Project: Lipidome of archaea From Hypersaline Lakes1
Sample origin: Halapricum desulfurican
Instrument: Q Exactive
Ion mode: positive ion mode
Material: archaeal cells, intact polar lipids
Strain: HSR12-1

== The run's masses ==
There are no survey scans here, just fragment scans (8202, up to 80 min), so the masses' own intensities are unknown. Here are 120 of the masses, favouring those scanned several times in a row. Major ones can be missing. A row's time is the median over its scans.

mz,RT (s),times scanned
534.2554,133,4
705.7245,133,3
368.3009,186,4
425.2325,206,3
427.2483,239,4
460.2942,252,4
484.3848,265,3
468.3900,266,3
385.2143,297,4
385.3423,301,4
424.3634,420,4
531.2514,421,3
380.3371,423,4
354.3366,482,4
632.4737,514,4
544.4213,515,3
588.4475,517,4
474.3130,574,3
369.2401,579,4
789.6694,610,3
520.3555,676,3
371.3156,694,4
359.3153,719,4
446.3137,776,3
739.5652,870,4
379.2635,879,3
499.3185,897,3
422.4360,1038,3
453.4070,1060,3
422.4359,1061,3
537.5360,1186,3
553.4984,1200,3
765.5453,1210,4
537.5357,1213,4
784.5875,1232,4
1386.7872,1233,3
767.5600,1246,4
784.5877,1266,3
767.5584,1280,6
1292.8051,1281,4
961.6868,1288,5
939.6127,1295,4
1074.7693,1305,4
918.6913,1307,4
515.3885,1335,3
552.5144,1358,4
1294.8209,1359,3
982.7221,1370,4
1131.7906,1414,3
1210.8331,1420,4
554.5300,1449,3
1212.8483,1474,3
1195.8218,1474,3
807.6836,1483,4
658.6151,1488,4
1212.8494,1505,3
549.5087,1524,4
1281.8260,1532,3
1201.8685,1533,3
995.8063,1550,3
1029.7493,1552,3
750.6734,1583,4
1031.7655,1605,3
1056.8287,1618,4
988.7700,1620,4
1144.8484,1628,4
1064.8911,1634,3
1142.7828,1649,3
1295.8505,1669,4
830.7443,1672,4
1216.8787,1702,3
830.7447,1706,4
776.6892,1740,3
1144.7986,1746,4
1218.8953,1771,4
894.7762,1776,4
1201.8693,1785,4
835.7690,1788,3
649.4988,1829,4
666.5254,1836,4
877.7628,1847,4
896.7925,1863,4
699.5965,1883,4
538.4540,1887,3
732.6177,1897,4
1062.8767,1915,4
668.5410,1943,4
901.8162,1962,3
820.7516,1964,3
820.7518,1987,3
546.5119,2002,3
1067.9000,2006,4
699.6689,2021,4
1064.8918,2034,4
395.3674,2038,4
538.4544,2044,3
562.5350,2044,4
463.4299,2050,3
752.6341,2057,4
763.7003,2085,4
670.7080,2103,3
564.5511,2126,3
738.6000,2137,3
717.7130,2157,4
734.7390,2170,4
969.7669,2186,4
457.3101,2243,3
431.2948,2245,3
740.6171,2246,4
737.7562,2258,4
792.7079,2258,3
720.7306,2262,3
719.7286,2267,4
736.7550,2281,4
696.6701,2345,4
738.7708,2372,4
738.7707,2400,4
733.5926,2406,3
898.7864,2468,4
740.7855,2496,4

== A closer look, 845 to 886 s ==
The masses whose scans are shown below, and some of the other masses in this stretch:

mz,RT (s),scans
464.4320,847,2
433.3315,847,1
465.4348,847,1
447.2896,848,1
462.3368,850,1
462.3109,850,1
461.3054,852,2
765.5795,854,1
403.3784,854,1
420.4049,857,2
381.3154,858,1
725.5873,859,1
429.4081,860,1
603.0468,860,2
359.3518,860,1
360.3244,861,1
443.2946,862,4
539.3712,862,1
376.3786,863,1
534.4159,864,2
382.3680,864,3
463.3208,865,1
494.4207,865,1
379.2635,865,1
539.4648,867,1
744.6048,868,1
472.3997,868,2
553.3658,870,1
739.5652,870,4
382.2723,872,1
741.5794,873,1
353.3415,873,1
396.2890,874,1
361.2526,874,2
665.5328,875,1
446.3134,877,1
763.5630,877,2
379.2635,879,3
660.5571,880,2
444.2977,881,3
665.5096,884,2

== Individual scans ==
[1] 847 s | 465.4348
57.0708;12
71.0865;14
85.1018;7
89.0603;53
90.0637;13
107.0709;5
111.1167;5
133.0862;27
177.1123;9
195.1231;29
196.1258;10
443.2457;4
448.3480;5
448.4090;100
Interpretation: Ion formula C26H58NO5+; adduct and structure open. What was isolated is the M+1 isotope of that ion. Confidence 0.96.

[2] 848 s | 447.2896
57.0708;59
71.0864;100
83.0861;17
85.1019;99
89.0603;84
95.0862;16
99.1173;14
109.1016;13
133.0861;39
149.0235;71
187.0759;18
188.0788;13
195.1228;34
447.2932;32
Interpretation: By mass alone: 133.0861 C6H13O3+, 109.1016 C8H13+, 99.1173 C7H15+, 95.0862 C7H11+, 89.0603 C4H9O2+, 85.1019 C6H13+, 83.0861 C6H11+. No confident formula. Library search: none.

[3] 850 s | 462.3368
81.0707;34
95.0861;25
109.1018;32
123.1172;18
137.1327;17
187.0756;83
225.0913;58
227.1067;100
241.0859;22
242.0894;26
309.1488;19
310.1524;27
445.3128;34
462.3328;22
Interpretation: Ion formula probably C31H44NO2+. Confidence 0.76.
Peaks: 81.0707 = C6H9+; 95.0861 = C7H11+; 109.1018 = C8H13+; 123.1172 = C9H15+; 137.1327 = C10H17+; 187.0756 = C12H11O2+; 225.0913 = C15H13O2+; 445.3128 = C31H41O2+ (loss of NH3)

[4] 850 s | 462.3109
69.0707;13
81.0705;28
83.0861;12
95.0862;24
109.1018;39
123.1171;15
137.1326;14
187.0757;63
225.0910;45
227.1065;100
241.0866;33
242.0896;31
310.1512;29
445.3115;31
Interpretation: By mass alone: 137.1326 C10H17+, 123.1171 C9H15+, 109.1018 C8H13+, 95.0862 C7H11+, 83.0861 C6H11+, 81.0705 C6H9+, 69.0707 C5H9+. No confident formula. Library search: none.

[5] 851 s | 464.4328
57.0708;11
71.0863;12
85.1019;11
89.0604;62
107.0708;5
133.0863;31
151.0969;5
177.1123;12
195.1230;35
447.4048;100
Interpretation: Ion formula C26H58NO5+; adduct and structure open. Confidence 0.99.
Peaks: 57.0708 = C4H9+; 71.0863 = C5H11+; 85.1019 = C6H13+; 107.0708 = C4H11O3+; 151.0969 = C6H15O4+; 195.1230 = C8H19O5+

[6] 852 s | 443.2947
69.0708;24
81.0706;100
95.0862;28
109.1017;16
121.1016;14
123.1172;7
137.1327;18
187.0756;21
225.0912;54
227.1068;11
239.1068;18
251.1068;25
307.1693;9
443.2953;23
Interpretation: Ion formula C31H39O2+; adduct and structure open. Confidence 0.95.
Peaks: 69.0708 = C5H9+; 81.0706 = C6H9+; 95.0862 = C7H11+; 109.1017 = C8H13+; 121.1016 = C9H13+; 123.1172 = C9H15+; 137.1327 = C10H17+; 187.0756 = C12H11O2+; 225.0912 = C15H13O2+; 227.1068 = C15H15O2+; 239.1068 = C16H15O2+; 443.2953 = C31H39O2+ precursor

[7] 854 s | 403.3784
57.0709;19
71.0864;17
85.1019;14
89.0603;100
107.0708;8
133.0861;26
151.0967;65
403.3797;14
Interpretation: [M+H]+ of C24H50O4; probably 2-[2-(2-octadecoxyethoxy)ethoxy]ethanol, CCCCCCCCCCCCCCCCCCOCCOCCOCCO or a near isomer. Confidence 0.72.
Peaks: 57.0709 = C4H9+; 71.0864 = C5H11+; 85.1019 = C6H13+; 107.0708 = C4H11O3+; 151.0967 = C6H15O4+; 403.3797 = C24H51O4+ precursor

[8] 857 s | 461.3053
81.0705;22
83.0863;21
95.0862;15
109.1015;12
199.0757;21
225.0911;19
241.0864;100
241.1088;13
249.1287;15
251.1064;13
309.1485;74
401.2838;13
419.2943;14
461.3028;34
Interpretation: Ion formula C31H41O3+; adduct and structure open. Another ion of the same compound would help confirm this. Confidence 0.92.
Peaks: 81.0705 = C6H9+; 83.0863 = C6H11+; 95.0862 = C7H11+; 109.1015 = C8H13+; 199.0757 = C13H11O2+; 241.0864 = C15H13O3+; 249.1287 = C18H17O+; 461.3028 = C31H41O3+ precursor

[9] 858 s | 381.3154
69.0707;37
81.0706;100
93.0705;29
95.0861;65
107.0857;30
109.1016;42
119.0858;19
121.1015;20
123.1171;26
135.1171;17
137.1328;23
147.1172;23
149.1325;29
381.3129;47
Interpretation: Ion formula probably C27H41O+. Confidence 0.76.
Peaks: 69.0707 = C5H9+; 81.0706 = C6H9+; 93.0705 = C7H9+; 95.0861 = C7H11+; 107.0857 = C8H11+; 109.1016 = C8H13+; 119.0858 = C9H11+; 121.1015 = C9H13+; 123.1171 = C9H15+; 135.1171 = C10H15+; 137.1328 = C10H17+; 147.1172 = C11H15+; 149.1325 = C11H17+; 381.3129 = C27H41O+ precursor
Ranked candidates for C27H44O3 [M+H-2H2O]+: 10% Paricalcitol, CC(C=CC(C)C(C)(C)O)C1CCC2C(=CC=C3CC(O)CC(O)C3)CCCC21C; 5% C=C1CCC(O)C(O)C1=CC=C1CCCC2(C)C1CCC2C(C)CCCC(C)(C)O; 4% CC(C=CCCC(C)(C)O)C1CCC2C(=CC=C3CC(O)CC(O)C3)CCCC21C; 3% Secalciferol, C=C1CCC(O)CC1=CC=C1CCCC2(C)C1CCC2C(C)CCC(O)C(C)(C)O; 78% none of these

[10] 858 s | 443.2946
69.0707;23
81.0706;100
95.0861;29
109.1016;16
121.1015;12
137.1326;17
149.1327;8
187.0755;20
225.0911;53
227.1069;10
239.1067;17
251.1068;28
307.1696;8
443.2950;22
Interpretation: Ion formula C31H39O2+; adduct and structure open. Confidence 0.95.
Peaks: 69.0707 = C5H9+; 81.0706 = C6H9+; 95.0861 = C7H11+; 109.1016 = C8H13+; 121.1015 = C9H13+; 137.1326 = C10H17+; 149.1327 = C11H17+; 187.0755 = C12H11O2+; 225.0911 = C15H13O2+; 227.1069 = C15H15O2+; 443.2950 = C31H39O2+ precursor

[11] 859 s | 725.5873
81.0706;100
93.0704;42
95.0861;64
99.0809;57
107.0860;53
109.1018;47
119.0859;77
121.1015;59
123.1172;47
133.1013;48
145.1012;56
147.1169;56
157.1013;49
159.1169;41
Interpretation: By mass alone: 123.1172 C9H15+, 121.1015 C9H13+, 119.0859 C9H11+, 109.1018 C8H13+, 107.0860 C8H11+, 99.0809 C6H11O+, 95.0861 C7H11+, 93.0704 C7H9+, 81.0706 C6H9+. No confident formula. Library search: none.

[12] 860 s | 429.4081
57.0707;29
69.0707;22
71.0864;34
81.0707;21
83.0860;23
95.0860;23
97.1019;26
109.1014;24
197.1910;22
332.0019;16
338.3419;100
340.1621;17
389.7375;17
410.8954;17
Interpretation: By mass alone: 109.1014 C8H13+, 97.1019 C7H13+, 95.0860 C7H11+, 83.0860 C6H11+, 81.0707 C6H9+, 71.0864 C5H11+, 69.0707 C5H9+. No confident formula. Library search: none.

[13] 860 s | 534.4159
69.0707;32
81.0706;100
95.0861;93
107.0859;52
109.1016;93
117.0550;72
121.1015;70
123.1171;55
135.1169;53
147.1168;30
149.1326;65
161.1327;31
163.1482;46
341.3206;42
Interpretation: Likely formula C32H52O5 ([M+NH4]+, ion C32H56NO5+). Confidence 0.99. Class: Prenol lipids.
Peaks: 69.0707 = C5H9+; 81.0706 = C6H9+; 95.0861 = C7H11+; 107.0859 = C8H11+; 109.1016 = C8H13+; 117.0550 = C5H9O3+; 121.1015 = C9H13+; 123.1171 = C9H15+; 135.1169 = C10H15+; 147.1168 = C11H15+; 149.1326 = C11H17+; 161.1327 = C12H17+; 163.1482 = C12H19+
Ranked candidates for C32H52O5 [M+NH4]+: 18% CC(=O)OCC(COCC=C(C)CCC=C(C)CCC=C(C)CCC=C(C)CCC=C(C)C)OC(C)=O (in silico); 82% none of these

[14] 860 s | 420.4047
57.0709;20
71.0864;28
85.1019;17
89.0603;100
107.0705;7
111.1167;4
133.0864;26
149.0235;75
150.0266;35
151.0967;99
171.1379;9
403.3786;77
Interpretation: Appears at about the same time as scan 7, and together they fit one molecule, C24H50O4, as [M+H]+ there and [M+NH4]+ here. [M+NH4]+ of C24H50O4; a weak lead is 2-[2-(2-octadecoxyethoxy)ethoxy]ethanol, CCCCCCCCCCCCCCCCCCOCCOCCOCCO or something close to it. Confidence 0.52.
Peaks: 57.0709 = C4H9+; 71.0864 = C5H11+; 85.1019 = C6H13+; 107.0705 = C4H11O3+; 111.1167 = C8H15+; 151.0967 = C6H15O4+; 171.1379 = C10H19O2+
Ranked candidates for C24H50O4 [M+NH4]+: 43% 2-[2-(2-octadecoxyethoxy)ethoxy]ethanol, CCCCCCCCCCCCCCCCCCOCCOCCOCCO; 8% CC(C)CCCCCCCCCCCCCCCOCCOCCOCCO (in silico); 49% none of these

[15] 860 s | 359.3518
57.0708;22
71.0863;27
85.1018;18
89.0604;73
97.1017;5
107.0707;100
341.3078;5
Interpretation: Ion formula C22H47O3+; adduct and structure open. Confidence 1.00.
Peaks: 57.0708 = C4H9+; 71.0863 = C5H11+; 85.1018 = C6H13+; 97.1017 = C7H13+; 107.0707 = C4H11O3+

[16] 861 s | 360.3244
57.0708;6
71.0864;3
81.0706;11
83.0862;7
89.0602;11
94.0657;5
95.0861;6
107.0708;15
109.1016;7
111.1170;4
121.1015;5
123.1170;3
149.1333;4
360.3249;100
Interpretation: By mass alone: 149.1333 C11H17+, 123.1170 C9H15+, 121.1015 C9H13+, 111.1170 C8H15+, 109.1016 C8H13+, 107.0708 C4H11O3+, 95.0861 C7H11+, 94.0657 C6H8N+, 89.0602 C4H9O2+, 83.0862 C6H11+, 81.0706 C6H9+. No confident formula. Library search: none.

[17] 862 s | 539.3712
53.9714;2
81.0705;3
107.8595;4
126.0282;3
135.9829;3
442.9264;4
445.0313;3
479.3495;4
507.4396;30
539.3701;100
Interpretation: Appears at about the same time as scan 13, and together they fit one molecule, C32H52O5, as [M+NH4]+ there and [M+Na]+ here. The ion is then C32H52NaO5+.

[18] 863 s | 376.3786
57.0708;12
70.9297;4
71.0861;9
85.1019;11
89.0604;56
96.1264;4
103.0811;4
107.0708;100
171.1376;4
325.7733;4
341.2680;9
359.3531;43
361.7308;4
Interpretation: Likely formula C22H46O3 ([M+NH4]+, ion C22H50NO3+). Confidence 0.90.
Peaks: 57.0708 = C4H9+; 71.0861 = C5H11+; 85.1019 = C6H13+; 107.0708 = C4H11O3+; 359.3531 = C22H47O3+ (loss of NH3)
Ranked candidates for C22H46O3 [M+NH4]+: 42% 2-(2-octadecoxyethoxy)ethanol, CCCCCCCCCCCCCCCCCCOCCOCCO; 16% 2-[2-(16-methylheptadecoxy)ethoxy]ethanol, CC(C)CCCCCCCCCCCCCCCOCCOCCO; 42% none of these

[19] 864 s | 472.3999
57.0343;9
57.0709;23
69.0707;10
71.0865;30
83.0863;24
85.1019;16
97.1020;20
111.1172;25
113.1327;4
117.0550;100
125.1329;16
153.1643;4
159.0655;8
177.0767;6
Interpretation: Likely formula C27H50O5 ([M+NH4]+, ion C27H54NO5+). Confidence 0.97. Class: Prenol lipids.
Peaks: 57.0343 = C3H5O+; 57.0709 = C4H9+; 69.0707 = C5H9+; 71.0865 = C5H11+; 83.0863 = C6H11+; 85.1019 = C6H13+; 97.1020 = C7H13+; 111.1172 = C8H15+; 113.1327 = C8H17+; 117.0550 = C5H9O3+; 125.1329 = C9H17+; 153.1643 = C11H21+; 159.0655 = C7H11O4+; 177.0767 = C7H13O5+
Ranked candidates for C27H50O5 [M+NH4]+: 15% CC(=O)OCC(COCC=C(C)CCCC(C)CCCC(C)CCCC(C)C)OC(C)=O (in silico); 85% none of these

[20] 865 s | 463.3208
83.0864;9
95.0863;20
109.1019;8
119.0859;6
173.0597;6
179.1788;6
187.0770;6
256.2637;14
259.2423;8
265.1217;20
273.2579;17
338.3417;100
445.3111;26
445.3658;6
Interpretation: Precursor loses H2O to 445.3111. By mass alone: 119.0859 C9H11+, 109.1019 C8H13+, 95.0863 C7H11+, 83.0864 C6H11+. No confident formula. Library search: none.

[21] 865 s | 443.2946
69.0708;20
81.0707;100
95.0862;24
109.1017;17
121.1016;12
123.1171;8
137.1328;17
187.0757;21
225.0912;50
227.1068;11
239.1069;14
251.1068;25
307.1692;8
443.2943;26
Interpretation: Ion formula C31H39O2+; adduct and structure open. Confidence 0.95.
Peaks: 69.0708 = C5H9+; 81.0707 = C6H9+; 95.0862 = C7H11+; 109.1017 = C8H13+; 121.1016 = C9H13+; 123.1171 = C9H15+; 137.1328 = C10H17+; 187.0757 = C12H11O2+; 225.0912 = C15H13O2+; 227.1068 = C15H15O2+; 239.1069 = C16H15O2+; 443.2943 = C31H39O2+ precursor

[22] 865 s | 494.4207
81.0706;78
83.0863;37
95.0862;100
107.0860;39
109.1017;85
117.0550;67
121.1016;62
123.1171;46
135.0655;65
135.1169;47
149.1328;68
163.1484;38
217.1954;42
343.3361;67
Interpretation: Ion formula probably C30H56NO4+. Confidence 0.80.
Peaks: 81.0706 = C6H9+; 83.0863 = C6H11+; 95.0862 = C7H11+; 107.0860 = C8H11+; 109.1017 = C8H13+; 117.0550 = C5H9O3+; 121.1016 = C9H13+; 123.1171 = C9H15+; 135.0655 = C5H11O4+; 135.1169 = C10H15+; 149.1328 = C11H17+; 163.1484 = C12H19+; 217.1954 = C16H25+

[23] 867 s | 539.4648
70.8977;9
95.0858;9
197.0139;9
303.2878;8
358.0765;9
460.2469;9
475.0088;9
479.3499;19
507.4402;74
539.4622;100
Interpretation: Precursor loses CH4O to 507.4402. By mass alone: 95.0858 C7H11+. No confident formula. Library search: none.

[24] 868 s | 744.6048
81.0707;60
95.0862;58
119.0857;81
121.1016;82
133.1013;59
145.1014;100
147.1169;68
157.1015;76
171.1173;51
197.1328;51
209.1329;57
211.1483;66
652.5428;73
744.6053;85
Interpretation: By mass alone: 171.1173 C13H15+, 157.1015 C12H13+, 145.1014 C11H13+, 133.1013 C10H13+, 121.1016 C9H13+, 119.0857 C9H11+, 95.0862 C7H11+, 81.0707 C6H9+. No confident formula. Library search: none.

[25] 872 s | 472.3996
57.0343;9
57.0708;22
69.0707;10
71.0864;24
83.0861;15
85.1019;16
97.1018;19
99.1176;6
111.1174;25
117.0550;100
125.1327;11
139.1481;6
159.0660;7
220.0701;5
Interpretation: Likely formula C27H50O5 ([M+NH4]+, ion C27H54NO5+). Confidence 0.98.
Peaks: 57.0343 = C3H5O+; 57.0708 = C4H9+; 69.0707 = C5H9+; 71.0864 = C5H11+; 83.0861 = C6H11+; 85.1019 = C6H13+; 97.1018 = C7H13+; 99.1176 = C7H15+; 111.1174 = C8H15+; 117.0550 = C5H9O3+; 125.1327 = C9H17+; 139.1481 = C10H19+; 159.0660 = C7H11O4+
Ranked candidates for C27H50O5 [M+NH4]+: 15% CC(=O)OCC(COCC=C(C)CCCC(C)CCCC(C)CCCC(C)C)OC(C)=O (in silico); 85% none of these

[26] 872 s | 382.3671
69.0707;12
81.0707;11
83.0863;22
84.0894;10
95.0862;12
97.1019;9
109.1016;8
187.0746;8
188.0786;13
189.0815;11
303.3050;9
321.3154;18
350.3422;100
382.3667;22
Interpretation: Ion formula C24H48NO2+; adduct and structure open.

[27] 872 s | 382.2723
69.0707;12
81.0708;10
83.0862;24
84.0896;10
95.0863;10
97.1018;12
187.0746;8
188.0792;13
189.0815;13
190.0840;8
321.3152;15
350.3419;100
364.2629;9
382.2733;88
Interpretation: By mass alone: 97.1018 C7H13+, 95.0863 C7H11+, 83.0862 C6H11+, 69.0707 C5H9+. No confident formula. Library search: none.

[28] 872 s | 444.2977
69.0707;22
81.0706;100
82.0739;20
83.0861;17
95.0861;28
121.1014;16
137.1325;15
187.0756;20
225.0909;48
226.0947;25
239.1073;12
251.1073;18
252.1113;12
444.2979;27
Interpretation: Likely formula C31H40O3 ([M+H-H2O]+, ion C31H39O2+). What was isolated is the M+1 isotope of that ion. Confidence 0.77.

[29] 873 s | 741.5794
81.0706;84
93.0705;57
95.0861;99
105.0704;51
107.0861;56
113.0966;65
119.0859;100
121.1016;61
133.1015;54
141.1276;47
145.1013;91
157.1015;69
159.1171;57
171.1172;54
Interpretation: By mass alone: 171.1172 C13H15+, 159.1171 C12H15+, 157.1015 C12H13+, 141.1276 C9H17O+, 133.1015 C10H13+, 121.1016 C9H13+, 119.0859 C9H11+, 113.0966 C7H13O+, 107.0861 C8H11+, 105.0704 C8H9+, 95.0861 C7H11+, 93.0705 C7H9+, 81.0706 C6H9+. No confident formula. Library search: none.

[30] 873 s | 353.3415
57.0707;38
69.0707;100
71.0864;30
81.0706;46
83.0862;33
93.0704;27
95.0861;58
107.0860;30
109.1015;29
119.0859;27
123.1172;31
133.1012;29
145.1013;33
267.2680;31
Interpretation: By mass alone: 123.1172 C9H15+, 119.0859 C9H11+, 109.1015 C8H13+, 107.0860 C8H11+, 95.0861 C7H11+, 93.0704 C7H9+, 83.0862 C6H11+, 81.0706 C6H9+. No confident formula. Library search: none.

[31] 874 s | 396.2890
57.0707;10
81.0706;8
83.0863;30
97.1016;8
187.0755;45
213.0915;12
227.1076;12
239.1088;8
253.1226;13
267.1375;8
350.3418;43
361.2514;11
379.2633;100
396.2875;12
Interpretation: Precursor loses NH3 to 379.2633. By mass alone: 97.1016 C7H13+, 83.0863 C6H11+, 81.0706 C6H9+. No confident formula. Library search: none.

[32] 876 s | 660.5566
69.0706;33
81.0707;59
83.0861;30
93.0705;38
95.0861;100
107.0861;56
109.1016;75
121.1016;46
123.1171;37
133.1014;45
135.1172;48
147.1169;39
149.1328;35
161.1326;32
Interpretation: Ion formula probably C41H74NO5+.
Peaks: 69.0706 = C5H9+; 81.0707 = C6H9+; 83.0861 = C6H11+; 93.0705 = C7H9+; 95.0861 = C7H11+; 107.0861 = C8H11+; 109.1016 = C8H13+; 121.1016 = C9H13+; 123.1171 = C9H15+; 133.1014 = C10H13+; 135.1172 = C10H15+; 147.1169 = C11H15+; 149.1328 = C11H17+; 161.1326 = C12H17+

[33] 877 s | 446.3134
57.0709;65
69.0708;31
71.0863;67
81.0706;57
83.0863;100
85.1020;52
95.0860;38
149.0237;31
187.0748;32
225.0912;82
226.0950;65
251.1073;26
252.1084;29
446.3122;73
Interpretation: Ion formula probably C31H41O2+. What was isolated is the M+1 isotope of that ion. Confidence 0.86.

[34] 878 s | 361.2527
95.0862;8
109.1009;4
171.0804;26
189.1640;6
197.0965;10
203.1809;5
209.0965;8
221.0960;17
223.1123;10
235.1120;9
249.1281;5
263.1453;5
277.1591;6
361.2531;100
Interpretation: By mass alone: 95.0862 C7H11+. No confident formula. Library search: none.

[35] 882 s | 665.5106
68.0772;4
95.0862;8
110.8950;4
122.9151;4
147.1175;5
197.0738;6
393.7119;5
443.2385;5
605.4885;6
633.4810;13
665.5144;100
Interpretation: Ion formula C41H70NaO5+; adduct and structure open. Another ion of the same compound would help confirm this.

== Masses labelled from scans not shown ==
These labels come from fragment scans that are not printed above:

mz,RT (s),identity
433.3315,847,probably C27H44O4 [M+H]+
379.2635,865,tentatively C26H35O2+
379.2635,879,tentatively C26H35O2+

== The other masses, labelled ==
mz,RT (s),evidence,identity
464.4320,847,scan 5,"C26H58NO5+, in a PEG-type series, so probably a contaminant"
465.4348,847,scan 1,perhaps an isotope peak of C26H58NO5+
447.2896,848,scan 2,unknown
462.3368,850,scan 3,tentatively C31H44NO2+
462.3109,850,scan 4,unknown
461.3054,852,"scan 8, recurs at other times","probably C31H41O3+ (perhaps background, or a peak's tail)"
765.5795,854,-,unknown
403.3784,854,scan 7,"likely 2-[2-(2-octadecoxyethoxy)ethoxy]ethanol or an isomer, C24H50O4 [M+H]+, usually a lab contaminant"
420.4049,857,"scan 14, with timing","probably [M+NH4]+ of the molecule that gives 403.3784 (likely 2-[2-(2-octadecoxyethoxy)ethoxy]ethanol or an isomer), usually a lab contaminant"
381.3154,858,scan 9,tentatively C27H41O+
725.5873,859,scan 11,unknown
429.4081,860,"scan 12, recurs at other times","unknown (perhaps background, or a peak's tail)"
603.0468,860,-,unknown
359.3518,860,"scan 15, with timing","probably [M+H]+ of the molecule that gives 376.3786 (C22H46O3), in a PEG-type series, so probably a contaminant"
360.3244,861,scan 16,unknown
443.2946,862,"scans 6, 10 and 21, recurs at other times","C31H39O2+ (perhaps background, or a peak's tail)"
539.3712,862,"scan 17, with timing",probably [M+Na]+ of the molecule that gives 534.4159 (C32H52O5)
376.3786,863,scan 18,"probably C22H46O3 [M+NH4]+, in a PEG-type series, so probably a contaminant"
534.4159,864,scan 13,probably C32H52O5 [M+NH4]+
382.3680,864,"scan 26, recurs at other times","probably C24H48NO2+ (perhaps background, or a peak's tail)"
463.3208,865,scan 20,unknown
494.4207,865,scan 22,tentatively C30H56NO4+
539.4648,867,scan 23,unknown
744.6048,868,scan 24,unknown
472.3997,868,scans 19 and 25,probably C27H50O5 [M+NH4]+
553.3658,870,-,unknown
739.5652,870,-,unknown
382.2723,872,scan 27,unknown
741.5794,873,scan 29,unknown
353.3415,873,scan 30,unknown
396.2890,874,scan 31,unknown
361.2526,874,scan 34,unknown
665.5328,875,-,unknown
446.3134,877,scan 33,perhaps an isotope peak of C31H41O2+
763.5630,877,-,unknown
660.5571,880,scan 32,tentatively C41H74NO5+
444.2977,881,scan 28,perhaps an isotope peak of C31H39O2+
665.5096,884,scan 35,probably C41H70NaO5+

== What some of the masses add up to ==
- At 854 s, 2 masses probably come from one molecule, likely 2-[2-(2-octadecoxyethoxy)ethoxy]ethanol or an isomer (C24H50O4), usually a lab contaminant: 403.3784 [M+H]+ and 420.4049 [M+NH4]+.
- At 863 s, 2 masses probably come from one molecule, C22H46O3, in a PEG-type series, so probably a contaminant: 376.3786 [M+NH4]+ and 359.3518 [M+H]+.
- At 864 s, 2 masses probably come from one molecule, C32H52O5: 534.4159 [M+NH4]+ and 539.3712 [M+Na]+.